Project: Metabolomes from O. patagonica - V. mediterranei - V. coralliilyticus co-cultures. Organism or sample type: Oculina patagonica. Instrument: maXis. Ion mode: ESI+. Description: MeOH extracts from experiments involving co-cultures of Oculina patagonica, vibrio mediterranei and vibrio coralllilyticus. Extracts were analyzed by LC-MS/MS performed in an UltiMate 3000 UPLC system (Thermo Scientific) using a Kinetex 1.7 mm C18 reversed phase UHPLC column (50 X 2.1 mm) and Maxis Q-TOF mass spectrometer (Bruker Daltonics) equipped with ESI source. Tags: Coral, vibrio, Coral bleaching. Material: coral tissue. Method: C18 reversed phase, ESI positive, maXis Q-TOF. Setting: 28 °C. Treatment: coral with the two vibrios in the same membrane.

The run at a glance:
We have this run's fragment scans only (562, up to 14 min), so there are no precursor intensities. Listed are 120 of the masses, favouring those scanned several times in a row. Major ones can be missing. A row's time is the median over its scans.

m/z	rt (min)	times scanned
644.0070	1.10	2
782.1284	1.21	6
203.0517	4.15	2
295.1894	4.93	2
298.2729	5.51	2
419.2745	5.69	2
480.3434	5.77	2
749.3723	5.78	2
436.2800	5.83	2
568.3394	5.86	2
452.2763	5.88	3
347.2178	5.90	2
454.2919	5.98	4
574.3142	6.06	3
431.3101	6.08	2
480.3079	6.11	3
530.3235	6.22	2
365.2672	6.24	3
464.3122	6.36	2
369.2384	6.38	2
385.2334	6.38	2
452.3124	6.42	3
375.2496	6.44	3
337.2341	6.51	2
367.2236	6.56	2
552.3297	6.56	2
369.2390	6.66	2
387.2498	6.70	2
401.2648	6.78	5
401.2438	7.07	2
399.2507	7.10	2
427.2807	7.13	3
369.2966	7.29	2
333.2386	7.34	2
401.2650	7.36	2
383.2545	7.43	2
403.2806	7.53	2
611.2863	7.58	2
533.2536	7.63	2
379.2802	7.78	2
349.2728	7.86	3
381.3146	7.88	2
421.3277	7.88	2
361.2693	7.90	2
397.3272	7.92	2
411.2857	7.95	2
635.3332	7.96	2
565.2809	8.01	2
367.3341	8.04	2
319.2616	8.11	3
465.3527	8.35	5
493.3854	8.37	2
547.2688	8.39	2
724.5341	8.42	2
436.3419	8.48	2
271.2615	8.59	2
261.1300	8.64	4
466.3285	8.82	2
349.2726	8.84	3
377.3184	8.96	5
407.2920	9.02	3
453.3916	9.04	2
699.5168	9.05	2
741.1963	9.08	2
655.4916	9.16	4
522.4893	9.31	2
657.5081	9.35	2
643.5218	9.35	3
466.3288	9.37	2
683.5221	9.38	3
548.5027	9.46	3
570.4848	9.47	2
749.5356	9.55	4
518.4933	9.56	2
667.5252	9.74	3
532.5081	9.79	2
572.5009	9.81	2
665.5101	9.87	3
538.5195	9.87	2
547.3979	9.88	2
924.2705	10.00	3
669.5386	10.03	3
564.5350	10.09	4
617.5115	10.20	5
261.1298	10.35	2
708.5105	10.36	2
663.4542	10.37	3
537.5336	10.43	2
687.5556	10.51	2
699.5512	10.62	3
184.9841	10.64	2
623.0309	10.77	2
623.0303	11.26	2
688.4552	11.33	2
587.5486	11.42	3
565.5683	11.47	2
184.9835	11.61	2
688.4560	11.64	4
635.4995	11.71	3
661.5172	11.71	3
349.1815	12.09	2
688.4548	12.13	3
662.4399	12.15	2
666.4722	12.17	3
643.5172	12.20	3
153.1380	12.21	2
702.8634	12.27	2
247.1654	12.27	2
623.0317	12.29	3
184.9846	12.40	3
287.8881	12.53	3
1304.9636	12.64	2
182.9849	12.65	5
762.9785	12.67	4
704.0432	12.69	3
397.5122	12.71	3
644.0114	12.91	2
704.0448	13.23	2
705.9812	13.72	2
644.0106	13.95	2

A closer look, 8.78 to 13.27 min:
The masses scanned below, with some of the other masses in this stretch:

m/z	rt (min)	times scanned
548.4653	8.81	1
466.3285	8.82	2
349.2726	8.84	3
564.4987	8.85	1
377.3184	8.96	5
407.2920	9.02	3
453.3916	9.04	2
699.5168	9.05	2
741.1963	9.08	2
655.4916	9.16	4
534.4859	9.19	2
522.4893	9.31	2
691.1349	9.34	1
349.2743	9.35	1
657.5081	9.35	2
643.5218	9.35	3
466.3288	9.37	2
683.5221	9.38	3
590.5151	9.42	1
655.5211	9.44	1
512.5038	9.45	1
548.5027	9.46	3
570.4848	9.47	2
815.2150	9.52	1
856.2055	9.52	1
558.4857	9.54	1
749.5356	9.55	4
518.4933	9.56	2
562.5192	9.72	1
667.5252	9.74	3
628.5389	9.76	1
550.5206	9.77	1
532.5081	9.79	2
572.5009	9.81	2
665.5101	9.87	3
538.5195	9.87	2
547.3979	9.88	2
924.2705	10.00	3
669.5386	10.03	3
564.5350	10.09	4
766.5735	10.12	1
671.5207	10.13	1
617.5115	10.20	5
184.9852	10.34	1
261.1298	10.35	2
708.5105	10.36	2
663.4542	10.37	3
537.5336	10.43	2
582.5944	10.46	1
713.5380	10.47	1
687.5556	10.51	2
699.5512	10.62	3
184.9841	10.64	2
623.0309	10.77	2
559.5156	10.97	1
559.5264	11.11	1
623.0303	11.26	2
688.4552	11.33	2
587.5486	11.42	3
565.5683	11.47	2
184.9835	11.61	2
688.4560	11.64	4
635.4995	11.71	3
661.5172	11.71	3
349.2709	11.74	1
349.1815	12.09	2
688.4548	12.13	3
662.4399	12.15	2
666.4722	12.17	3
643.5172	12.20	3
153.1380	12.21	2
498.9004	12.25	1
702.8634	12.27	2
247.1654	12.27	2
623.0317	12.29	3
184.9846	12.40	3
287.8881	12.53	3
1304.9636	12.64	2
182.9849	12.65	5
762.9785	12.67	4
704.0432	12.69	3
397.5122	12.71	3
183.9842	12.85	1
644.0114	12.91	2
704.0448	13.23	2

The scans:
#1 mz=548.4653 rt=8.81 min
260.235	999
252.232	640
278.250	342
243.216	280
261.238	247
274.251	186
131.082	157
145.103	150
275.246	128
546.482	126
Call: Ion formula probably C34H62NO4+. Estimated probability 0.81.
Fragment ions:
- m/z 252.232 C16H30NO+
- m/z 278.250 C18H32NO+

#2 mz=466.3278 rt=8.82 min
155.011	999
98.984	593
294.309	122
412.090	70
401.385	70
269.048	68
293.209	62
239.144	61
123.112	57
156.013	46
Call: Ion formula probably C23H49NO6P+. Estimated probability 0.79.
Fragment ions:
- m/z 98.984 H4O4P+
- m/z 155.011 C3H8O5P+
- m/z 239.144 C17H19O+

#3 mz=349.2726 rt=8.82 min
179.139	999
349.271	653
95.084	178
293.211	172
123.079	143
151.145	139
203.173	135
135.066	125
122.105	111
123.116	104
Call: Ion formula probably C22H37O3+. Some main peaks are unassigned, so the spectrum may be mixed.

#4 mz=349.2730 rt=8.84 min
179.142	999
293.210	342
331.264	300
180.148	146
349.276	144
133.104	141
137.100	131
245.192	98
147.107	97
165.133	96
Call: Ion C22H37O3+, likely [M+H]+ of C22H36O3; structure open. Estimated probability 0.80.
Ranked candidates for C22H36O3 [M+H]+:
- CCCC=Cc1oc(CCCCCCCCCCC(=O)O)c(C)c1C, p=0.10
- 12,15-Epoxy-13,14-dimethyleicosa-10,12,14-trienoic acid, CCCCCc1oc(C=CCCCCCCCCC(=O)O)c(C)c1C, p=0.05
- 13-(5-pentylfuran-2-yl)tridec-8-enoic acid, CCCCCc1ccc(CCCCC=CCCCCCCC(=O)O)o1, p=0.04
- none of these, p=0.81
Fragment ions:
- m/z 179.142 C12H19O+
- m/z 245.192 C17H25O+
- m/z 293.210 C18H29O3+ (loss of C4H8)
- m/z 331.264 C22H35O2+ (loss of H2O)
- m/z 349.276 precursor

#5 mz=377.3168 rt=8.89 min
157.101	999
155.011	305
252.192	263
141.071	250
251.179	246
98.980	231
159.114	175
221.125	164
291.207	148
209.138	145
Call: Ion formula probably C28H41+. This scan alone may not settle the call. Some main peaks are unassigned, so the spectrum may be mixed.

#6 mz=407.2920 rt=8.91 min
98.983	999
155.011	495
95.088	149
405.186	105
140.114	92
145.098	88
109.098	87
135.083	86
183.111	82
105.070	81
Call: Ion formula probably C21H44O5P+. Estimated probability 0.67.
Fragment ions:
- m/z 98.983 H4O4P+
- m/z 105.070 C8H9+
- m/z 155.011 C3H8O5P+

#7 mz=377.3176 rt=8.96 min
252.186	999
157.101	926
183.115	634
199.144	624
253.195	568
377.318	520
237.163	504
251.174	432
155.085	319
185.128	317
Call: Fragments with one fitting formula: 157.101 C12H13+.

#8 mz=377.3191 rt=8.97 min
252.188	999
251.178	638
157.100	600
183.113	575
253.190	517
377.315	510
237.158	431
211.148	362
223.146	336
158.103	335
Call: Tentative formulas, best first: C28H41+ 0.31.

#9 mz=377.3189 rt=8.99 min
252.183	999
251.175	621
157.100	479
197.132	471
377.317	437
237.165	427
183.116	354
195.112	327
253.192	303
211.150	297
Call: Ion formula probably C28H41+.

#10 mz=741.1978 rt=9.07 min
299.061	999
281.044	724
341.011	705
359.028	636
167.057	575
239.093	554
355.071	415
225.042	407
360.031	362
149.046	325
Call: Reads as siloxane background ion. This scan alone may not settle the call. Estimated probability 0.93.

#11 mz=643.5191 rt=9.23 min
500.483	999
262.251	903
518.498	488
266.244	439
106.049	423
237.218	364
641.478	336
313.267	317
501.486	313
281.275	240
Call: Ion formula probably C36H72N2O5P+. This scan alone may not settle the call.

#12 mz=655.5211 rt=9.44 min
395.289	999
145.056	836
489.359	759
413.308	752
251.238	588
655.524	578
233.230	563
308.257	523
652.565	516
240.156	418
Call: Ion formula probably C37H71N2O7+. This scan alone may not settle the call. Estimated probability 0.57.
Ranked candidates for C37H70N2O7 [M+H]+:
- CC(C)CCCCCCCCCCCC(=O)OC(CCCCCCCCCCCC(C)C)CC(=O)NCC(=O)NC(CO)C(=O)O, p=0.26
- NAGlySer 15:0/17:0, CCCCCCCCCCCCCCC(=O)OC(CCCCCCCC)CCCCCCCC(=O)NCC(=O)NC(CO)C(=O)O, p=0.03
- none of these, p=0.71
Fragment ions:
- m/z 251.238 C17H31O+
- m/z 308.257 C19H34NO2+
- m/z 395.289 C22H39N2O4+
- m/z 655.524 precursor

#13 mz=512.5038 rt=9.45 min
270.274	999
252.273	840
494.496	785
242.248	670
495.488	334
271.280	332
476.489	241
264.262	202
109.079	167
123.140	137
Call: The ion is C32H66NO3+. Some main peaks are unassigned, so the spectrum may be mixed.

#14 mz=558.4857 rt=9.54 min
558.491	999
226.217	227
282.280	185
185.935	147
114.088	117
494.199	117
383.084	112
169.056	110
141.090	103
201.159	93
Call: The ion is C34H65NNaO3+. Another ion of the same compound would help confirm this.

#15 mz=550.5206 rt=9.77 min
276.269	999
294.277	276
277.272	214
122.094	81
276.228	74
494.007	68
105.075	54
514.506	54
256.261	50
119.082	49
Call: Tentatively the lipid Cer 35:2;O2 (C35H67NO3, [M+H]+). Estimated probability 0.58.
Fragment ions:
- m/z 276.269 C19H34N+

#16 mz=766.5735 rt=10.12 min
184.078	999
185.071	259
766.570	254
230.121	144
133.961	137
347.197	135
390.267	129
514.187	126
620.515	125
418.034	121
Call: Ion formula probably C44H81NO7P+. Some main peaks are unassigned, so the spectrum may be mixed.

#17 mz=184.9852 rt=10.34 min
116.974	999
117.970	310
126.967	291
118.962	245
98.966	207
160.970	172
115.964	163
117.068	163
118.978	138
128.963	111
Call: Reads as inorganic or metal-containing ion. This scan alone may not settle the call. Estimated probability 0.78.

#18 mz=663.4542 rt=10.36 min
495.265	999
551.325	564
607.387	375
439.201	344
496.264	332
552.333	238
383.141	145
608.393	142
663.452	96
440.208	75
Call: [M+H]+ of Tris(2,4-di-tert-butylphenyl)phosphate (C42H63O4P); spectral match. CC(C)(C)c1ccc(OP(=O)(Oc2ccc(C(C)(C)C)cc2C(C)(C)C)Oc2ccc(C(C)(C)C)cc2C(C)(C)C)c(C(C)(C)C)c1. Class: Organic phosphoric acids and derivatives.
Fragment ions:
- m/z 383.141 C22H24O4P+
- m/z 439.201 C26H32O4P+
- m/z 495.265 C30H40O4P+
- m/z 551.325 C34H48O4P+
- m/z 607.387 C38H56O4P+ (loss of C4H8)
- m/z 663.452 precursor

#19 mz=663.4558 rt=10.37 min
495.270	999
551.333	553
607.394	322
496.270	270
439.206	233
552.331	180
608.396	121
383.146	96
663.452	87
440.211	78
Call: Neutral formula C42H63O4P ([M+H]+); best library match Tris(2,4-di-tert-butylphenyl)phosphate, SMILES CC(C)(C)c1ccc(OP(=O)(Oc2ccc(C(C)(C)C)cc2C(C)(C)C)Oc2ccc(C(C)(C)C)cc2C(C)(C)C)c(C(C)(C)C)c1. Class: Organic phosphoric acids and derivatives.
Fragment ions:
- m/z 439.206 C26H32O4P+
- m/z 495.270 C30H40O4P+
- m/z 551.333 C34H48O4P+
- m/z 607.394 C38H56O4P+ (loss of C4H8)
- m/z 663.452 precursor

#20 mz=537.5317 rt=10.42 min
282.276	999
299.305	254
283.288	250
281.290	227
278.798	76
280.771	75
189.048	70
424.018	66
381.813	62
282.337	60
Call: The ion is C34H69N2O2+. This scan alone may not settle the call. Some main peaks are unassigned, so the spectrum may be mixed.

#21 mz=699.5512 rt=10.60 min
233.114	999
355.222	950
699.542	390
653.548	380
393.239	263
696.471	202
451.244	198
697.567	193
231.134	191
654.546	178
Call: Mass differences fit CH2O2 to 653.548.

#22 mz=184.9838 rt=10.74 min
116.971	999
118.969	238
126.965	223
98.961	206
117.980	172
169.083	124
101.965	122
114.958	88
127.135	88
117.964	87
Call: Reads as inorganic or metal-containing ion. Estimated probability 0.80.

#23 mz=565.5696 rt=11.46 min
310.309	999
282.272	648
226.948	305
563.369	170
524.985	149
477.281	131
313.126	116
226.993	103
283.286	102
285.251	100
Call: Ion formula probably C36H73N2O2+. This scan alone may not settle the call. Some main peaks are unassigned, so the spectrum may be mixed.

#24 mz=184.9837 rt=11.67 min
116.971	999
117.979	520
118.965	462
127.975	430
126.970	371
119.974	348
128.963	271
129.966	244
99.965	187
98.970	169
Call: Reads as inorganic or metal-containing ion. Estimated probability 0.80.

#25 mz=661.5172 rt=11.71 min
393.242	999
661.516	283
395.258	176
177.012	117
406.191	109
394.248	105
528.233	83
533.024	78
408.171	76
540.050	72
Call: Tentative formulas, best first: C37H74O7P+ 0.31.

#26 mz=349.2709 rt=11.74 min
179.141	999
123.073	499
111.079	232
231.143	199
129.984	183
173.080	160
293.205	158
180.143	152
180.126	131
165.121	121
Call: The ion is C22H37O3+. This scan alone may not settle the call. Some main peaks are unassigned, so the spectrum may be mixed.

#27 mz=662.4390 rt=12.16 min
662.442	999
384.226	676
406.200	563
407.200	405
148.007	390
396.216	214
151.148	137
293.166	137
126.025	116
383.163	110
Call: Fragments with one fitting formula: 151.148 C11H19+.

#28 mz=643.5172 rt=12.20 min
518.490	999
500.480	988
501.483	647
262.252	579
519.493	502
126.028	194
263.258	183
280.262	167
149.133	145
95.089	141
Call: Tentatively CCCCCCCCCC=CCCC=CC(O)C(COP(=O)(O)CCN)NC(=O)CCCCCCCCCCCCCCC or a related isomer (C36H71N2O5P, [M+H]+). Estimated probability 0.50. Likely class: Sphingolipids.
Ranked candidates for C36H71N2O5P [M+H]+:
- CCCCCCCCCC=CCCC=CC(O)C(COP(=O)(O)CCN)NC(=O)CCCCCCCCCCCCCCC, p=0.25
- none of these, p=0.75
Fragment ions:
- m/z 149.133 C11H17+
- m/z 262.252 C18H32N+
- m/z 280.262 C18H34NO+

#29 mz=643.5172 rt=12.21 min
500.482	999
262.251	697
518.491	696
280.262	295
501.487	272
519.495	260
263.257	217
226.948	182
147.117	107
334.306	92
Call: Tentatively CCCCCCCCCC=CCCC=CC(O)C(COP(=O)(O)CCN)NC(=O)CCCCCCCCCCCCCCC or a related isomer (C36H71N2O5P, [M+H]+). Estimated probability 0.50. Likely class: Sphingolipids.
Ranked candidates for C36H71N2O5P [M+H]+:
- CCCCCCCCCC=CCCC=CC(O)C(COP(=O)(O)CCN)NC(=O)CCCCCCCCCCCCCCC, p=0.25
- none of these, p=0.75
Fragment ions:
- m/z 147.117 C11H15+
- m/z 262.251 C18H32N+
- m/z 280.262 C18H34NO+
- m/z 500.482 C34H62NO+
- m/z 518.491 C34H64NO2+

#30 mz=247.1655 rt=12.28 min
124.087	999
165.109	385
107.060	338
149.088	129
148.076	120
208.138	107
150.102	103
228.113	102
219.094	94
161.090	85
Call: The ion is C12H19N6+. Estimated probability 0.94.
Fragment ions:
- m/z 107.060 C6H7N2+
- m/z 124.087 C6H10N3+
- m/z 150.102 C8H12N3+ (loss of C4H7N3)

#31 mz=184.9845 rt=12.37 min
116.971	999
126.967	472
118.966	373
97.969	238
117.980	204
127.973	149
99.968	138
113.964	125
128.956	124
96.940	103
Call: Reads as inorganic or metal-containing ion. Estimated probability 0.80.

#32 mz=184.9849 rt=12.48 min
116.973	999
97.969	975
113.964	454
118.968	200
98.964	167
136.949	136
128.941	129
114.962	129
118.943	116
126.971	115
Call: Reads as inorganic or metal-containing ion. Estimated probability 0.80.

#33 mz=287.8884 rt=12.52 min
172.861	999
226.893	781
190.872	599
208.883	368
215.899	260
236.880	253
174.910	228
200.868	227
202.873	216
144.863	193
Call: Ion formula probably C4H5Cl2KNO5S+. This scan alone may not settle the call.

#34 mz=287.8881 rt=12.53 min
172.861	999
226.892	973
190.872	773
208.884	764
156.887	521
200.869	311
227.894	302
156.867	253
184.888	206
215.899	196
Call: Ion formula probably C4H5Cl2KNO5S+. This scan alone may not settle the call.

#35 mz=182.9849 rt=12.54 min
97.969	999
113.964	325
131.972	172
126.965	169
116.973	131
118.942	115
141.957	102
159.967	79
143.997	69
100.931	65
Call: Reads as inorganic or metal-containing ion. Estimated probability 0.80.

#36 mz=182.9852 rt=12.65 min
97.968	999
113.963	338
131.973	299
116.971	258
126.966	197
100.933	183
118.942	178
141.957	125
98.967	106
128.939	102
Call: Reads as inorganic or metal-containing ion. Estimated probability 0.80.

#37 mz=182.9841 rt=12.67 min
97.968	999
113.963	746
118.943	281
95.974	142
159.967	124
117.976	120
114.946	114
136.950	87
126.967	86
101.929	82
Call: Reads as inorganic or metal-containing ion. Estimated probability 0.80.

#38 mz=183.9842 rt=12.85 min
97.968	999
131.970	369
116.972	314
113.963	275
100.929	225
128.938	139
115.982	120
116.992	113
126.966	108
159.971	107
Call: Reads as inorganic or metal-containing ion. Estimated probability 0.80.

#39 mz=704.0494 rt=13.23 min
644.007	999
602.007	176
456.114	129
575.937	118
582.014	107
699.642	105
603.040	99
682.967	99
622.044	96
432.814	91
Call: C18H21F3N3O23+ fits the precursor's mass; [M+H]+ of C18H20F3N3O23. Structure not assigned.
Fragment ions:
- m/z 575.937 C15H5F3NO20+

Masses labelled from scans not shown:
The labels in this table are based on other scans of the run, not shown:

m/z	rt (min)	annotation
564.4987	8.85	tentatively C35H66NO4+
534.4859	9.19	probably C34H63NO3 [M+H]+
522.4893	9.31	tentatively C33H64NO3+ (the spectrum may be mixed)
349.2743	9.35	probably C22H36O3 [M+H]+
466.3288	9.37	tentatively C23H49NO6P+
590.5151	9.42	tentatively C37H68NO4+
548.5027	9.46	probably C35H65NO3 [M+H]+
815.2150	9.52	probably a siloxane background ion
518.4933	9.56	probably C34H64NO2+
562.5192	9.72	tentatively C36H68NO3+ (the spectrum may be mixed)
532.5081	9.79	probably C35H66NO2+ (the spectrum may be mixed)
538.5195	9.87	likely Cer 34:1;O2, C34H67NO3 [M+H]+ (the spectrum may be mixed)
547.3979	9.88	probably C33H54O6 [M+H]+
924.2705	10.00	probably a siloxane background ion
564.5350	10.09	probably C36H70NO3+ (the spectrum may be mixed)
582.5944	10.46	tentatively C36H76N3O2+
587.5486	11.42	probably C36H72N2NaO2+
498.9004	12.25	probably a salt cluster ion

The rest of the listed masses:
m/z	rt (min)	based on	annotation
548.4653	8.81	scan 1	tentatively C34H62NO4+
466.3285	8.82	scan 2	tentatively C23H49NO6P+
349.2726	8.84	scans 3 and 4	probably C22H36O3 [M+H]+
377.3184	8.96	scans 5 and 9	tentatively C28H41+ (the spectrum may be mixed)
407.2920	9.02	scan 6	tentatively C21H44O5P+
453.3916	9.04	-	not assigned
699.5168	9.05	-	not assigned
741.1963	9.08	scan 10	probably a siloxane background ion
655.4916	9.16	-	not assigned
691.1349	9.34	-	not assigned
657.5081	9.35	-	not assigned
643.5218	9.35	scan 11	tentatively C36H72N2O5P+
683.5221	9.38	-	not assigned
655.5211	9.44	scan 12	tentatively C37H71N2O7+
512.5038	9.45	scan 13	probably C32H66NO3+ (the spectrum may be mixed)
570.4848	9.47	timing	probably [M+Na]+ of the molecule that gives 548.5027 (C35H65NO3)
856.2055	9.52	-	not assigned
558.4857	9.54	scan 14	probably C34H65NNaO3+
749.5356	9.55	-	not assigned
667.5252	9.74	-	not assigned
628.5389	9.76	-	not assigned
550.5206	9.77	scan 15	tentatively Cer 35:2;O2, C35H67NO3 [M+H]+
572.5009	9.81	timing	probably [M+Na]+ of the molecule that gives 550.5206 (tentatively Cer 35:2;O2)
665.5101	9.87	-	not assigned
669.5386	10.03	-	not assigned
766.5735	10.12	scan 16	tentatively C44H81NO7P+ (the spectrum may be mixed)
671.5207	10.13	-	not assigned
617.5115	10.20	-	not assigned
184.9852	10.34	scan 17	probably an inorganic or metal-containing ion
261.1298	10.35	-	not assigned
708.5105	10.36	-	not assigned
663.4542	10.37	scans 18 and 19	putatively Tris(2,4-di-tert-butylphenyl)phosphate, C42H63O4P [M+H]+, usually a lab contaminant
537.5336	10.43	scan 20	probably C34H69N2O2+ (the spectrum may be mixed)
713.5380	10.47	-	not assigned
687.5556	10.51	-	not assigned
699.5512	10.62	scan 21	not assigned
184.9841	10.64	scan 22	probably an inorganic or metal-containing ion
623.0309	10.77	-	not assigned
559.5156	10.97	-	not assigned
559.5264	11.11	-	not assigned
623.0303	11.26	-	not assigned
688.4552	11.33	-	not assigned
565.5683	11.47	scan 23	tentatively C36H73N2O2+ (the spectrum may be mixed)
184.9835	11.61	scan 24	probably an inorganic or metal-containing ion
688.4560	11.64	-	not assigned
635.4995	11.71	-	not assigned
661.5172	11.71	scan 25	not assigned
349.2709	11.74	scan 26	probably C22H37O3+ (the spectrum may be mixed)
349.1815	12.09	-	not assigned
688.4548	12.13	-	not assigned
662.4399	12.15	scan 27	not assigned
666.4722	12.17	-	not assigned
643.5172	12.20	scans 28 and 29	tentatively CCCCCCCCCC=CCCC=CC(O)C(COP(=O)(O)CCN)NC(=O)CCCCCCCCCCCCCCC or an isomer, C36H71N2O5P [M+H]+
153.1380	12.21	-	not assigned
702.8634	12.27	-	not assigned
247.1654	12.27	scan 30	C12H19N6+
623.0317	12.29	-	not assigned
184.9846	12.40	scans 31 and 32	probably an inorganic or metal-containing ion
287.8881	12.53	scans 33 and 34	tentatively C4H5Cl2KNO5S+
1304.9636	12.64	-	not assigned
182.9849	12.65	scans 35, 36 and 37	probably an inorganic or metal-containing ion
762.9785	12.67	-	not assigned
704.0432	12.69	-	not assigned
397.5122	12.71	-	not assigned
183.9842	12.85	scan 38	probably an inorganic or metal-containing ion
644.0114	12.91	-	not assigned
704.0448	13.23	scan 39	probably C18H20F3N3O23 [M+H]+

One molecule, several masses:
- At 9.46 min, 2 masses probably come from one molecule, C35H65NO3: 548.5027 [M+H]+ and 570.4848 [M+Na]+.
- At 9.77 min, 2 masses probably come from one molecule, tentatively Cer 35:2;O2 (C35H67NO3): 550.5206 [M+H]+ and 572.5009 [M+Na]+.